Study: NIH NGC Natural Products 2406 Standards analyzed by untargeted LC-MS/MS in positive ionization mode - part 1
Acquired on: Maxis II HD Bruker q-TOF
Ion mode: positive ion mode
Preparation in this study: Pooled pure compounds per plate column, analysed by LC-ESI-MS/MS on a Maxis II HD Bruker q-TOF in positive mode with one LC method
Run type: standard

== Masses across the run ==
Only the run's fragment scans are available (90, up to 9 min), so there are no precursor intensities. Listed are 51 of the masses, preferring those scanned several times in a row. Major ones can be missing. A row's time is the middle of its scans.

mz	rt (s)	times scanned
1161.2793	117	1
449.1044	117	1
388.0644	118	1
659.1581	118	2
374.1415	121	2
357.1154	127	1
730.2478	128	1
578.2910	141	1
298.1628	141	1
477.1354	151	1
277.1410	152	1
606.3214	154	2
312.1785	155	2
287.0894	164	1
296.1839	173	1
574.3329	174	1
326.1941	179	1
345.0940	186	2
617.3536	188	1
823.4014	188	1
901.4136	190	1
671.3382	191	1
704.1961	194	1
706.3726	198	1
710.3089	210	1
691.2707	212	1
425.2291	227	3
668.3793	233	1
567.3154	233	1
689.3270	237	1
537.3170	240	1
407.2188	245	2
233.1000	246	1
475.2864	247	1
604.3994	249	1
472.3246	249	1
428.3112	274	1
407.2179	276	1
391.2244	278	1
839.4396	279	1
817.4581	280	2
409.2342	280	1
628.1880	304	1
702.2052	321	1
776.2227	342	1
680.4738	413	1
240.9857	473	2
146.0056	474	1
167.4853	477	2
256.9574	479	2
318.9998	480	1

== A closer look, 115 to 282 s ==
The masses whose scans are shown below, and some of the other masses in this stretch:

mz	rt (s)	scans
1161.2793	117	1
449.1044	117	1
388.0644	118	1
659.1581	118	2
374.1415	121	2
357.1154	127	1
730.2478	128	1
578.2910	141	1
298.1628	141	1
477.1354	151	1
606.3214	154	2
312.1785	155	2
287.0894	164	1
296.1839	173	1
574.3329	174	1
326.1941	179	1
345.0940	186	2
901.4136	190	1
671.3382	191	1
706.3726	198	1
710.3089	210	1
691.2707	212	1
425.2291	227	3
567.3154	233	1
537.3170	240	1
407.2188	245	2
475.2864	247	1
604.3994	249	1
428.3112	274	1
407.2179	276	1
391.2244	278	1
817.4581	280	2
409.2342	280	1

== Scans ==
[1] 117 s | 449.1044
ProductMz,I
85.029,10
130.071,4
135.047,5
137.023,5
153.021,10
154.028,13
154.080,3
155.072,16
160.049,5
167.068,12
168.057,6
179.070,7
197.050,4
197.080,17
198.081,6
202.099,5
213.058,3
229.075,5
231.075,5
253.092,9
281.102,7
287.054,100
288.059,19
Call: Ion formula C21H21O11+; adduct and structure open.
Annotated peaks: 85.029 C4H5O2+; 137.023 C7H5O3+; 155.072 C8H11O3+; 167.068 C9H11O3+; 179.070 C10H11O3+; 197.080 C10H13O4+; 281.102 C14H17O6+; 287.054 C15H11O6+

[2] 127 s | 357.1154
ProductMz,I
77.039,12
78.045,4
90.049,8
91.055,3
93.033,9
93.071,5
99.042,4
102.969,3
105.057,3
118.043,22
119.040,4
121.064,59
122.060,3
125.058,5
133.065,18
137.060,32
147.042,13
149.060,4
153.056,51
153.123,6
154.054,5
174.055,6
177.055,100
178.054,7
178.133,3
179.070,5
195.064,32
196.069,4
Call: [M+H]+ of C16H20O9; a weak lead is COc1ccc(C=CC(=O)O)c(OC2OC(CO)C(O)C(O)C2O)c1 or something close to it.
Annotated peaks: 77.039 C6H5+; 93.033 C6H5O+; 93.071 C7H9+; 121.064 C8H9O+; 125.058 C7H9O2+; 133.065 C9H9O+; 137.060 C8H9O2+; 153.056 C8H9O3+; 177.055 C10H9O3+; 179.070 C10H11O3+; 195.064 C10H11O4+

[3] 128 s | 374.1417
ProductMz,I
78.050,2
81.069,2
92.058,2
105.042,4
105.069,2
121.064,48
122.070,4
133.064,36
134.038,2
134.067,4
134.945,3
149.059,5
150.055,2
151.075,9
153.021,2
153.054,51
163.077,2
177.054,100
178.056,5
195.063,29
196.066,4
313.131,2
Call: [M+NH4]+ of C16H20O9; a weak lead is COc1ccc(C=CC(=O)O)c(OC2OC(CO)C(O)C(O)C2O)c1 or something close to it.
Ranked candidates for C16H20O9 [M+NH4]+: COc1ccc(C=CC(=O)O)c(OC2OC(CO)C(O)C(O)C2O)c1: 27%; none of these: 73%
Annotated peaks: 121.064 C8H9O+; 133.064 C9H9O+; 149.059 C9H9O2+; 151.075 C9H11O2+; 153.054 C8H9O3+; 177.054 C10H9O3+; 195.063 C10H11O4+

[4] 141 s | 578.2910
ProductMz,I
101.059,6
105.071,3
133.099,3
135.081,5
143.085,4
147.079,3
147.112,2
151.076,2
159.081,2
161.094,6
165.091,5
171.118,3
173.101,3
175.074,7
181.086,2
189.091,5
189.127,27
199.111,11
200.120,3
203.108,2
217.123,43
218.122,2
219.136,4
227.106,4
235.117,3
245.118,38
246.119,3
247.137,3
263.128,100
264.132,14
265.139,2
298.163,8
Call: Best ion formula, uncertain: C30H44NO10+.
Ranked candidates for C30H40O10 [M+NH4]+: Divirensol G, CC(C)C1CCC2=C(C(=O)OC2)C1C=C(CO)C(=O)OC12CCC(C(C)C)C(C=C(CO)C(=O)O)C1C(=O)OC2: 8%; aspergilloid A, CC(C)C1CCC2=C(C(=O)OC2)C1C=C(CO)C(=O)OCC1(O)CCC(C(C)C)C2C=C(C(=O)O)COC(=O)C21: 8%; CC(C)C1CCC(O)(COC(=O)C2=CC3C(C(C)C)CCC4(CO4)C3C(=O)OC2)C2C(=O)OCC(C(=O)O)=CC12: 7%; none of these: 77%
Annotated peaks: 101.059 C5H9O2+; 135.081 C9H11O+; 165.091 C10H13O2+; 175.074 C11H11O2+; 189.091 C12H13O2+; 189.127 C13H17O+; 199.111 C14H15O+; 217.123 C14H17O2+; 227.106 C15H15O2+; 245.118 C15H17O3+; 263.128 C15H19O4+; 298.163 C15H24NO5+

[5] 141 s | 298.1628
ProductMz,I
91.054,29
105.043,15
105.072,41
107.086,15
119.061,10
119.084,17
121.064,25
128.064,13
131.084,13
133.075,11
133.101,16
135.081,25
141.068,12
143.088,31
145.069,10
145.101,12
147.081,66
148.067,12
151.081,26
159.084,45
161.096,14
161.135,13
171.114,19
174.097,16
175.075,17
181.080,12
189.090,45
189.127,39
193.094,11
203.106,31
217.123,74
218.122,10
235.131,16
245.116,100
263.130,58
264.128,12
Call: Best ion formula, uncertain: C15H24NO5+.
Annotated peaks: 91.054 C7H7+; 107.086 C8H11+; 119.084 C9H11+; 121.064 C8H9O+; 131.084 C10H11+; 133.101 C10H13+; 135.081 C9H11O+; 141.068 C11H9+; 145.101 C11H13+; 147.081 C10H11O+; 161.096 C11H13O+; 189.090 C12H13O2+; 189.127 C13H17O+; 203.106 C13H15O2+; 217.123 C14H17O2+; 235.131 C14H19O3+ loss of CH5NO2; 245.116 C15H17O3+ loss of 2 H2O + NH3; 263.130 C15H19O4+ loss of H2O + NH3

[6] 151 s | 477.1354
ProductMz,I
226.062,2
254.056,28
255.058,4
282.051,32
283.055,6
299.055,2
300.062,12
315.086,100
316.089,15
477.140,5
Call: [M+H]+ of C23H24O11: linaroside, COc1ccc(-c2cc(=O)c3c(O)c(OC)c(OC4OC(CO)C(O)C(O)C4O)cc3o2)cc1, or an isomer much like it. Class: Flavonoids.
Annotated peaks: 315.086 C17H15O6+; 477.140 C23H25O11+ precursor

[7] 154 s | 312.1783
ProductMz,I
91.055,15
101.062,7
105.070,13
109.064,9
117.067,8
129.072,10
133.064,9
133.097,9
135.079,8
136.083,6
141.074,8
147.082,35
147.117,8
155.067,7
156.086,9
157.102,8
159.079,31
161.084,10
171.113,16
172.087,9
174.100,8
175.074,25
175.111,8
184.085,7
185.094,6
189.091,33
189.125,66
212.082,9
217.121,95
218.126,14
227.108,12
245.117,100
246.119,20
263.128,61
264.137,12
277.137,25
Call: Best ion formula, uncertain: C16H26NO5+.
Annotated peaks: 91.055 C7H7+; 105.070 C8H9+; 109.064 C7H9O+; 129.072 C10H9+; 133.064 C9H9O+; 135.079 C9H11O+; 147.117 C11H15+; 157.102 C12H13+; 159.079 C11H11O+; 175.111 C12H15O+; 185.094 C13H13O+; 189.125 C13H17O+; 217.121 C14H17O2+; 227.108 C15H15O2+; 245.117 C15H17O3+; 263.128 C15H19O4+

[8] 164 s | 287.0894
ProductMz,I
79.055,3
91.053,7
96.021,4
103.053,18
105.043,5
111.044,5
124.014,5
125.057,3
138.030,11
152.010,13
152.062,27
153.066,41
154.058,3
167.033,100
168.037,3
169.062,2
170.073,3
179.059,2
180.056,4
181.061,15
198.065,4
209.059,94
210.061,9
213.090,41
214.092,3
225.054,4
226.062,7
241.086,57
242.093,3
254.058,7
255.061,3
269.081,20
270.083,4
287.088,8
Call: Likely formula C16H14O5 ([M+H]+, ion C16H15O5+).
Annotated peaks: 91.053 C7H7+; 103.053 C8H7+; 111.044 C6H7O2+; 167.033 C8H7O4+; 209.059 C14H9O2+ loss of C2H6O3; 213.090 C14H13O2+ loss of C2H2O3; 241.086 C15H13O3+ loss of CH2O2; 269.081 C16H13O4+ loss of H2O; 287.088 C16H15O5+ precursor

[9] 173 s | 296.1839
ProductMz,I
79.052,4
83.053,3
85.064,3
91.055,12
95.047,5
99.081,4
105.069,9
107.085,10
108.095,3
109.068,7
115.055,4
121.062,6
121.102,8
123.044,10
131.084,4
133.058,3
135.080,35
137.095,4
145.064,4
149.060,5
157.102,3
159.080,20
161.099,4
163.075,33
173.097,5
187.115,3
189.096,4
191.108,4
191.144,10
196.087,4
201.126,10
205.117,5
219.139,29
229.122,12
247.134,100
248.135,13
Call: Likely formula C16H22O4 ([M+NH4]+, ion C16H26NO4+).
Annotated peaks: 91.055 C7H7+; 99.081 C6H11O+; 105.069 C8H9+; 107.085 C8H11+; 121.102 C9H13+; 123.044 C7H7O2+; 135.080 C9H11O+; 145.064 C10H9O+; 149.060 C9H9O2+; 159.080 C11H11O+; 163.075 C10H11O2+; 191.144 C13H19O+; 201.126 C14H17O+; 219.139 C14H19O2+ loss of C2H7NO2; 229.122 C15H17O2+; 247.134 C15H19O3+

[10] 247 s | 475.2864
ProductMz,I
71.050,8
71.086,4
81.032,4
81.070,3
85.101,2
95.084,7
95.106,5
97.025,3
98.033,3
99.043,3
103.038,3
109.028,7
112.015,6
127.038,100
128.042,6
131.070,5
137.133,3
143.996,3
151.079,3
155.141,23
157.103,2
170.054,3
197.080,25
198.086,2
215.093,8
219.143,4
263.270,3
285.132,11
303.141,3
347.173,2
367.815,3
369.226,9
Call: Likely formula C24H42O9 ([M+H]+, ion C24H43O9+).
Ranked candidates for C24H42O9 [M+H]+: CCCCCCCCCC(=O)OC1C(OC(=O)C(C)C)C(O)OC(CO)C1OC(=O)C(C)C: 12%; CC(C)CCCCCCC(=O)OC1C(OC(=O)C(C)C)C(O)OC(CO)C1OC(=O)C(C)C: 3%; none of these: 85%
Annotated peaks: 71.050 C4H7O+; 71.086 C5H11+; 81.032 C5H5O+; 109.028 C6H5O2+; 127.038 C6H7O3+; 131.070 C6H11O3+; 197.080 C10H13O4+; 215.093 C10H15O5+; 285.132 C14H21O6+; 369.226 C20H33O6+

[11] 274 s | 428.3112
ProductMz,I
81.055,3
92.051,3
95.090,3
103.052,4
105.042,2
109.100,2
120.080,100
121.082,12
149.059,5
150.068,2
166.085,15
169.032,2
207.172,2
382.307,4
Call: A weak lead: FA 18:2 amide of phenylalanine, C27H41NO3, [M+H]+.
Annotated peaks: 120.080 C8H10N+; 149.059 C9H9O2+; 166.085 C9H12NO2+

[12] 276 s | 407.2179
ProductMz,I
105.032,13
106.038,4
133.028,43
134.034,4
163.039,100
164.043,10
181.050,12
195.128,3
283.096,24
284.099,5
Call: [M+H]+ of C26H30O4; a weak lead is COc1ccc(C(=O)C=Cc2ccc(O)cc2)c(O)c1CC=C(C)CCC=C(C)C or something close to it.
Ranked candidates for C26H30O4 [M+H]+: COc1ccc(C(=O)C=Cc2ccc(O)cc2)c(O)c1CC=C(C)CCC=C(C)C: 31%; COc1ccc(C(=O)C=Cc2ccc(OCC=C(C)C)cc2)c(O)c1CC=C(C)C: 16%; none of these: 53%
Annotated peaks: 105.032 C7H5O+; 133.028 C8H5O2+; 163.039 C9H7O3+; 181.050 C9H9O4+; 283.096 C17H15O4+

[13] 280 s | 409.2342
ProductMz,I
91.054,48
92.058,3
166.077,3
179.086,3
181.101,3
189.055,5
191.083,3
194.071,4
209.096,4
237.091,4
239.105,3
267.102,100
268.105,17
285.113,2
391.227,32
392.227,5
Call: Best ion formula, uncertain: C26H33O4+. This ion alone may not settle the call.
Annotated peaks: 91.054 C7H7+; 189.055 C11H9O3+; 209.096 C15H13O+; 237.091 C16H13O2+; 267.102 C17H15O3+; 391.227 C26H31O3+ loss of H2O

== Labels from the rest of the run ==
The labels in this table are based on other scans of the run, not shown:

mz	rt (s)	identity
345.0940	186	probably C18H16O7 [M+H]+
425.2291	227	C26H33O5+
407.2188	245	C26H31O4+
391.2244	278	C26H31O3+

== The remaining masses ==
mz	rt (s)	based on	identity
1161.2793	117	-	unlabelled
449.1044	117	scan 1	C21H21O11+
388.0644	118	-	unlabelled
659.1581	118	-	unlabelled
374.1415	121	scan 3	tentatively COc1ccc(C=CC(=O)O)c(OC2OC(CO)C(O)C(O)C2O)c1 or an isomer, C16H20O9 [M+NH4]+
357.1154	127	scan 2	tentatively COc1ccc(C=CC(=O)O)c(OC2OC(CO)C(O)C(O)C2O)c1 or an isomer, C16H20O9 [M+H]+
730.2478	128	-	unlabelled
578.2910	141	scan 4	tentatively C30H44NO10+
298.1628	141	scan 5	tentatively C15H24NO5+
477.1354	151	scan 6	linaroside or an isomer, C23H24O11 [M+H]+
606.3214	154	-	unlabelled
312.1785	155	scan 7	tentatively C16H26NO5+
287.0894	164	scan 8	probably C16H14O5 [M+H]+
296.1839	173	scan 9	probably C16H22O4 [M+NH4]+
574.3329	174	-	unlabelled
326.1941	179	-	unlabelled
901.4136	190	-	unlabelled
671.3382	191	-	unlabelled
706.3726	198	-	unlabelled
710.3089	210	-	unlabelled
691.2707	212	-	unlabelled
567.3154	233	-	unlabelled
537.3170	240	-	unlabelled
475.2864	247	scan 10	probably C24H42O9 [M+H]+
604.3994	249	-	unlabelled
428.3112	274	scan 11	tentatively FA 18:2 amide of phenylalanine, C27H41NO3 [M+H]+
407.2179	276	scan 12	tentatively COc1ccc(C(=O)C=Cc2ccc(O)cc2)c(O)c1CC=C(C)CCC=C(C)C or an isomer, C26H30O4 [M+H]+
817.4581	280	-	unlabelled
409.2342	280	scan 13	tentatively C26H33O4+